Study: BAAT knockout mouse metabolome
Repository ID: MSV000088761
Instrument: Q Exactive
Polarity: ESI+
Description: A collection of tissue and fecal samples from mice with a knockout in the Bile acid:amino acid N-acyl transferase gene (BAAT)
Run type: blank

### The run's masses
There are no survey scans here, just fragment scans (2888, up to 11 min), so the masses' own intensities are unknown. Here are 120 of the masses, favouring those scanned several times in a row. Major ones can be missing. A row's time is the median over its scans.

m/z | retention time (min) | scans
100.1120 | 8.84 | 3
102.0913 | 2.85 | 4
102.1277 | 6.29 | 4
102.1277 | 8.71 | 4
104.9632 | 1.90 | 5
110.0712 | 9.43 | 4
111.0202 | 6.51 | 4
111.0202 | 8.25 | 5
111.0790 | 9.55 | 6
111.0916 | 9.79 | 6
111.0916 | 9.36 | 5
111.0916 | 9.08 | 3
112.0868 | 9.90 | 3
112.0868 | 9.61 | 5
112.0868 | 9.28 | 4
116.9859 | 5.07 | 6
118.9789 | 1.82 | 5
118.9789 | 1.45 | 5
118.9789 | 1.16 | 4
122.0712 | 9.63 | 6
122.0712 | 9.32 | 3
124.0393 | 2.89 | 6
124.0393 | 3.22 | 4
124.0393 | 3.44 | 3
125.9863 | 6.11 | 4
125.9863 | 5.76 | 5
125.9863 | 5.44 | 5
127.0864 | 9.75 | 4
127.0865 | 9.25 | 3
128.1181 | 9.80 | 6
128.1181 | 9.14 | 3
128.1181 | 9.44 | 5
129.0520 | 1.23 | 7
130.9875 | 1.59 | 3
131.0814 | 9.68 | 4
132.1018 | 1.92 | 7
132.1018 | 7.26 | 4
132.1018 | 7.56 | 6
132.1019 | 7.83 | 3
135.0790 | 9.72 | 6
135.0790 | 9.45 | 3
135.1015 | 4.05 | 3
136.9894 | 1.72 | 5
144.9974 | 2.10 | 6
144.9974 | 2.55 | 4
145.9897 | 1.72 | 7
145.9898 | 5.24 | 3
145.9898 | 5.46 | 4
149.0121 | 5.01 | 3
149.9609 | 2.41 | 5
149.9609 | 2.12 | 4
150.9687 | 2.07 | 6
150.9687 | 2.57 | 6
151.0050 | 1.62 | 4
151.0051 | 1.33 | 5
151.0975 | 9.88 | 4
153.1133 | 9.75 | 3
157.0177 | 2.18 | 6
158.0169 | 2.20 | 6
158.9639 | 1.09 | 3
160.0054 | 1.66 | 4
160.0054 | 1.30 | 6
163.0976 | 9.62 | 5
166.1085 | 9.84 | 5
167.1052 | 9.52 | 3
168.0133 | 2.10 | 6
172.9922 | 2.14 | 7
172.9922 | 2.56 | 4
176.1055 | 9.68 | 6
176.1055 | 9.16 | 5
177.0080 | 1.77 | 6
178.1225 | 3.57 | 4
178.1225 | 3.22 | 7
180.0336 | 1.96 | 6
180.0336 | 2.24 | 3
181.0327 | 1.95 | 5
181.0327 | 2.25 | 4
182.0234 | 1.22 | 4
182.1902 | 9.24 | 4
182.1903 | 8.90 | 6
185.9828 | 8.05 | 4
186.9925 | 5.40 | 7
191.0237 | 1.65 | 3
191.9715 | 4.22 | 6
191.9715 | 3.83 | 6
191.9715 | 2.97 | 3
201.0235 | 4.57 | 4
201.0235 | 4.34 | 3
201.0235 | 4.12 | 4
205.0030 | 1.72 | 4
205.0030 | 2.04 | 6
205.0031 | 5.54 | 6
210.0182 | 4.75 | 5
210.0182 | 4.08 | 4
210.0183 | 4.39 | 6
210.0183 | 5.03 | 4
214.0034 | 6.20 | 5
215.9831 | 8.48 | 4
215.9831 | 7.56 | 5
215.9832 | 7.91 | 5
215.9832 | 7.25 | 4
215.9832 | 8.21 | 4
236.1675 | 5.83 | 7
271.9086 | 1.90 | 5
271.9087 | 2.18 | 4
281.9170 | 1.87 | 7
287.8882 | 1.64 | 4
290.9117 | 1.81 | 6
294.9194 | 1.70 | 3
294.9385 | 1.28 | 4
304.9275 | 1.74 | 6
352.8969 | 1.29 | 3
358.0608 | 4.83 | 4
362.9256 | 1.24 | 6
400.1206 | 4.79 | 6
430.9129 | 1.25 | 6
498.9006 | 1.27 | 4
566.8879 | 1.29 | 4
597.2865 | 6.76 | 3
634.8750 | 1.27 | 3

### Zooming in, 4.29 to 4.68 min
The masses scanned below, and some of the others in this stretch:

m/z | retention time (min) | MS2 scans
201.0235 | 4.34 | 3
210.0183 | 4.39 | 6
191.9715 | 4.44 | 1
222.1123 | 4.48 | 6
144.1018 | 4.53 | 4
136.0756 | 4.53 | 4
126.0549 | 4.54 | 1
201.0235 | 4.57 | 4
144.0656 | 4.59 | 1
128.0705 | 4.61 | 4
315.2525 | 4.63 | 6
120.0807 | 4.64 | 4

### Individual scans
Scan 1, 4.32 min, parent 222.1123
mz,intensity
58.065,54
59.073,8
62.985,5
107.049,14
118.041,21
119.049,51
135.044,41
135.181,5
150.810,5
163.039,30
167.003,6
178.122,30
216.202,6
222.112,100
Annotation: Ion formula C12H16NO3+; adduct and structure open. Confidence 1.00.
Annotated peaks: 222.112 C12H16NO3+ (precursor); 178.122 C11H16NO+; 163.039 C9H7O3+; 135.044 C8H7O2+; 119.049 C8H7O+; 118.041 C8H6O+•; 107.049 C7H7O+; 58.065 C3H8N+

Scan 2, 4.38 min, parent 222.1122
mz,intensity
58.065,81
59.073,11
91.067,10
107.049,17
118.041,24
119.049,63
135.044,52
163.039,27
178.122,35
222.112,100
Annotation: Ion formula C12H16NO3+; adduct and structure open. Confidence 1.00.
Annotated peaks: 222.112 C12H16NO3+ (precursor); 178.122 C11H16NO+; 163.039 C9H7O3+; 135.044 C8H7O2+; 119.049 C8H7O+; 118.041 C8H6O+•; 107.049 C7H7O+; 58.065 C3H8N+

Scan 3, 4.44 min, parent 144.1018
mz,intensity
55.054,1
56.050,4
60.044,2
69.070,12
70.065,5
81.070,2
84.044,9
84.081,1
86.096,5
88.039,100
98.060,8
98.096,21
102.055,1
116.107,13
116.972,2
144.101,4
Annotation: Ion formula C7H14NO2+; adduct and structure open. Confidence 0.98.
Annotated peaks: 144.101 C7H14NO2+ (precursor); 116.107 C6H14NO+; 98.096 C6H12N+; 98.060 C5H8NO+; 88.039 C3H6NO2+; 86.096 C5H12N+; 84.044 C4H6NO+; 70.065 C4H8N+; 69.070 C5H9+

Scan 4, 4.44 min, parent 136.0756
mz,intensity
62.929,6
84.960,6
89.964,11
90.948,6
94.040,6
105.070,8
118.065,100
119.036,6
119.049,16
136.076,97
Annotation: Ion formula C8H10NO+; adduct and structure open. Confidence 1.00.
Annotated peaks: 136.076 C8H10NO+ (precursor); 119.049 C8H7O+; 118.065 C8H8N+

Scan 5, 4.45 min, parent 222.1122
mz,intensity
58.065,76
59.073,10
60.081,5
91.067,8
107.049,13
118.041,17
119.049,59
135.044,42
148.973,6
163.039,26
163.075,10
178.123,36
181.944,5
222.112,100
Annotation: Ion formula C12H16NO3+; adduct and structure open. Confidence 1.00.
Annotated peaks: 222.112 C12H16NO3+ (precursor); 178.123 C11H16NO+; 163.075 C10H11O2+; 163.039 C9H7O3+; 135.044 C8H7O2+; 119.049 C8H7O+; 118.041 C8H6O+•; 107.049 C7H7O+; 60.081 C3H10N+; 58.065 C3H8N+

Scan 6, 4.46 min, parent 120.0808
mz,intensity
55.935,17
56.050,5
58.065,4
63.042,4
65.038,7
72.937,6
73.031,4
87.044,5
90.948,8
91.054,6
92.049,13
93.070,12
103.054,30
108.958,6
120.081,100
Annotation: Ion formula C8H10N+; adduct and structure open. Confidence 1.00.
Annotated peaks: 120.081 C8H10N+ (precursor); 103.054 C8H7+; 93.070 C7H9+; 92.049 C6H6N+; 91.054 C7H7+; 65.038 C5H5+; 56.050 C3H6N+

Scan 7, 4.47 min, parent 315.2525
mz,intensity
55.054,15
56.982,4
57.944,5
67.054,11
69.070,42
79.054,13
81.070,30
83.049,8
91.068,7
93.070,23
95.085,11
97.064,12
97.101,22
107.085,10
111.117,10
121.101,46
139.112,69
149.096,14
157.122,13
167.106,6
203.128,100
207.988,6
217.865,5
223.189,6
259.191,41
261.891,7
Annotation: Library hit: Dibutyl sebacate; C18H34O4; [M+H]+; CCCCOC(=O)CCCCCCCCC(=O)OCCCC. Regioisomers cannot be ruled out by MS2. Class: Lipids and lipid-like molecules > Fatty Acyls.
Annotated peaks: 259.191 C14H27O4+ (*OC(=O)CCCCCCCCC(=O)OCCCC); 203.128 C10H19O4+; 167.106 C10H15O2+; 157.122 C9H17O2+ (*CCCCC(=O)OCCCC); 149.096 C10H13O+; 139.112 C9H15O+; 121.101 C9H13+; 111.117 C8H15+; 107.085 C8H11+; 97.101 C7H13+; 97.064 C6H9O+; 95.085 C7H11+; 93.070 C7H9+; 83.049 C5H7O+; 81.070 C6H9+; 79.054 C6H7+; 69.070 C5H9+; 67.054 C5H7+; 55.054 C4H7+

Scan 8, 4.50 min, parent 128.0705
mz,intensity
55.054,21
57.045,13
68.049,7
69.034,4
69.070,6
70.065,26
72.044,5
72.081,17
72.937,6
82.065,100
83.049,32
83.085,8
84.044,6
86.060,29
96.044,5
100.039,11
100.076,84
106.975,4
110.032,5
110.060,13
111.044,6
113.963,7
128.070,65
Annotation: Ion formula C6H10NO2+; adduct and structure open. Confidence 1.00. Class: Carboxylic acids and derivatives.
Annotated peaks: 128.070 C6H10NO2+ (precursor); 111.044 C6H7O2+; 110.060 C6H8NO+; 100.076 C5H10NO+; 100.039 C4H6NO2+; 96.044 C5H6NO+; 86.060 C4H8NO+; 84.044 C4H6NO+; 83.049 C5H7O+; 82.065 C5H8N+; 72.081 C4H10N+; 72.044 C3H6NO+; 70.065 C4H8N+; 69.070 C5H9+; 69.034 C4H5O+; 68.049 C4H6N+; 55.054 C4H7+

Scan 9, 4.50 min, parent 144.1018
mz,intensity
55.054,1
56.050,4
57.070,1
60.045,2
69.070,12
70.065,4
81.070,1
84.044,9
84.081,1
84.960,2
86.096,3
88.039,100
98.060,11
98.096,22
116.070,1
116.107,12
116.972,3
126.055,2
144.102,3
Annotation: Ion formula C7H14NO2+; adduct and structure open. Confidence 0.98.
Annotated peaks: 144.102 C7H14NO2+ (precursor); 116.107 C6H14NO+; 98.096 C6H12N+; 98.060 C5H8NO+; 88.039 C3H6NO2+; 84.044 C4H6NO+; 69.070 C5H9+; 56.050 C3H6N+

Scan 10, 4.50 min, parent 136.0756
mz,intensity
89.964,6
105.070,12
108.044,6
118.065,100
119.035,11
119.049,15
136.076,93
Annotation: Ion formula C8H10NO+; adduct and structure open. Confidence 1.00.
Annotated peaks: 136.076 C8H10NO+ (precursor); 119.049 C8H7O+; 118.065 C8H8N+; 108.044 C6H6NO+

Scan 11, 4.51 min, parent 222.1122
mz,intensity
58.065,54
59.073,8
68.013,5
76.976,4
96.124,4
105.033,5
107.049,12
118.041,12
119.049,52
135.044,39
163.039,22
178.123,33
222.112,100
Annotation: Ion formula C12H16NO3+; adduct and structure open. Confidence 1.00.
Annotated peaks: 222.112 C12H16NO3+ (precursor); 178.123 C11H16NO+; 163.039 C9H7O3+; 135.044 C8H7O2+; 119.049 C8H7O+; 118.041 C8H6O+•; 107.049 C7H7O+; 105.033 C7H5O+; 68.013 C3H2NO+; 58.065 C3H8N+

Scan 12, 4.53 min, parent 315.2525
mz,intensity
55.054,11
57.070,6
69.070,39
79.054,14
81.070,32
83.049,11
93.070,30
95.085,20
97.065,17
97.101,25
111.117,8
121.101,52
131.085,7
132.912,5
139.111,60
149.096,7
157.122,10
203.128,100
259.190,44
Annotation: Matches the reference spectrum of Dibutyl sebacate. Formula C18H34O4, ion [M+H]+, structure C(CCC)OC(=O)CCCCCCCCC(=O)OCCCC. Class: Lipids and lipid-like molecules > Fatty Acyls.
Annotated peaks: 259.190 C14H27O4+ (*OC(=O)CCCCCCCCC(=O)OCCCC); 203.128 C10H19O4+; 157.122 C9H17O2+ (*CCCCC(=O)OCCCC); 149.096 C10H13O+; 139.111 C9H15O+; 131.085 C10H11+; 121.101 C9H13+; 111.117 C8H15+; 97.101 C7H13+; 97.065 C6H9O+; 95.085 C7H11+; 93.070 C7H9+; 83.049 C5H7O+; 81.070 C6H9+; 79.054 C6H7+; 69.070 C5H9+; 57.070 C4H9+ (*CCCC); 55.054 C4H7+

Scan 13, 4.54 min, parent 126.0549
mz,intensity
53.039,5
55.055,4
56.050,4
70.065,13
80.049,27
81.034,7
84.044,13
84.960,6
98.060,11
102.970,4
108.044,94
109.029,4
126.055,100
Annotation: Ion C6H8NO2+, likely [M+H]+ of C6H7NO2; structure open. Confidence 0.94.
Annotated peaks: 126.055 C6H8NO2+ (precursor); 109.029 C6H5O2+; 108.044 C6H6NO+; 98.060 C5H8NO+; 84.044 C4H6NO+; 81.034 C5H5O+; 80.049 C5H6N+; 70.065 C4H8N+; 56.050 C3H6N+; 55.055 C4H7+; 53.039 C4H5+
Candidates for C6H7NO2 [M+H]+, with the chance of each: 4-Aminocatechol, Nc1ccc(O)c(O)c1 (0.14); 3-aminobenzene-1,2-diol, Nc1cccc(O)c1O (0.03); 4-aminobenzene-1,3-diol, Nc1ccc(O)cc1O (0.03); none of these (0.80)

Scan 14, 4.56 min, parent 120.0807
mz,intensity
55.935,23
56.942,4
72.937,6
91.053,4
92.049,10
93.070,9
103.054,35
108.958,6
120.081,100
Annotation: Ion formula C8H10N+; adduct and structure open. Confidence 1.00.
Annotated peaks: 120.081 C8H10N+ (precursor); 103.054 C8H7+; 93.070 C7H9+; 92.049 C6H6N+; 91.053 C7H7+

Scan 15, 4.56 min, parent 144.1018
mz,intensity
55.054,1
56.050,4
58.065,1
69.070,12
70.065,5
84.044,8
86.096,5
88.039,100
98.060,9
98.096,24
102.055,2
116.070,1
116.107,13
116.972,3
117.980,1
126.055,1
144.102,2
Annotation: Ion formula C7H14NO2+; adduct and structure open. Confidence 0.98.
Annotated peaks: 144.102 C7H14NO2+ (precursor); 116.107 C6H14NO+; 98.096 C6H12N+; 98.060 C5H8NO+; 88.039 C3H6NO2+; 86.096 C5H12N+; 84.044 C4H6NO+; 70.065 C4H8N+; 69.070 C5H9+; 56.050 C3H6N+

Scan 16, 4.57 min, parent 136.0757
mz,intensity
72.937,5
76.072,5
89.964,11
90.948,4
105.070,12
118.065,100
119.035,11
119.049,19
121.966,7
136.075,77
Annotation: Ion formula C8H10NO+; adduct and structure open. Confidence 1.00.
Annotated peaks: 136.075 C8H10NO+ (precursor); 119.049 C8H7O+; 118.065 C8H8N+

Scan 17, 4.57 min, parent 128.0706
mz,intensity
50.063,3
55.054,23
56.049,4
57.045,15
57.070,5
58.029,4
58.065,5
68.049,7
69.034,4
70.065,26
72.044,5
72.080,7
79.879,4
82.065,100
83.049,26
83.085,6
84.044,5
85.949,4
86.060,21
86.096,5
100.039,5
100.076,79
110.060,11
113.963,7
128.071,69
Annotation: Ion formula C6H10NO2+; adduct and structure open. Confidence 1.00. Class: Carboxylic acids and derivatives.
Annotated peaks: 128.071 C6H10NO2+ (precursor); 110.060 C6H8NO+; 100.076 C5H10NO+; 100.039 C4H6NO2+; 86.060 C4H8NO+; 84.044 C4H6NO+; 83.049 C5H7O+; 82.065 C5H8N+; 72.080 C4H10N+; 72.044 C3H6NO+; 70.065 C4H8N+; 69.034 C4H5O+; 68.049 C4H6N+; 58.065 C3H8N+; 58.029 C2H4NO+; 57.070 C4H9+; 55.054 C4H7+

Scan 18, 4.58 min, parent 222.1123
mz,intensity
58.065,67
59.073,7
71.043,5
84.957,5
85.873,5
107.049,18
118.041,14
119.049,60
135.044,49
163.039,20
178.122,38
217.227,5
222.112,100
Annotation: Ion formula C12H16NO3+; adduct and structure open. Confidence 1.00.
Annotated peaks: 222.112 C12H16NO3+ (precursor); 178.122 C11H16NO+; 163.039 C9H7O3+; 135.044 C8H7O2+; 119.049 C8H7O+; 118.041 C8H6O+•; 107.049 C7H7O+; 58.065 C3H8N+

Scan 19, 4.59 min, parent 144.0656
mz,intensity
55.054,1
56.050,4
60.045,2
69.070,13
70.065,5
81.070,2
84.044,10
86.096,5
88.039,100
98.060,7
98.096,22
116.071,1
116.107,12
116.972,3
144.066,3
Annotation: Ion formula C6H10NO3+; adduct and structure open. Confidence 0.94.
Annotated peaks: 144.066 C6H10NO3+ (precursor); 98.060 C5H8NO+; 88.039 C3H6NO2+; 84.044 C4H6NO+; 70.065 C4H8N+; 69.070 C5H9+

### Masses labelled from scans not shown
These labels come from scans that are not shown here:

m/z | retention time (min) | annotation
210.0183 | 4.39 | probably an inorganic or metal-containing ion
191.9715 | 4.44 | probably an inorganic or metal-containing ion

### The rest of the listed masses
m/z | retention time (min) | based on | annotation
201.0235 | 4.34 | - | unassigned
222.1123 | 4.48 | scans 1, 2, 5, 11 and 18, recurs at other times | C12H16NO3+ (perhaps background, or a peak's tail)
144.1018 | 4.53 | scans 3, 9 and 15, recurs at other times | C7H14NO2+ (perhaps background, or a peak's tail)
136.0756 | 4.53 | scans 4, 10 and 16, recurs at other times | C8H10NO+ (perhaps background, or a peak's tail)
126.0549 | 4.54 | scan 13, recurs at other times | probably C6H7NO2 [M+H]+ (perhaps background, or a peak's tail)
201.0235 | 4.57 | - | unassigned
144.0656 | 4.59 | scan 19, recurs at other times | C6H10NO3+ (perhaps background, or a peak's tail)
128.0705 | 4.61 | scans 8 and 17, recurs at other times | C6H10NO2+ (perhaps background, or a peak's tail)
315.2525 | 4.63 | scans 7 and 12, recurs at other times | putatively Dibutyl sebacate, C18H34O4 [M+H]+, usually a lab contaminant (perhaps background, or a peak's tail)
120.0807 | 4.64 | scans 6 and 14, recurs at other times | C8H10N+ (perhaps background, or a peak's tail)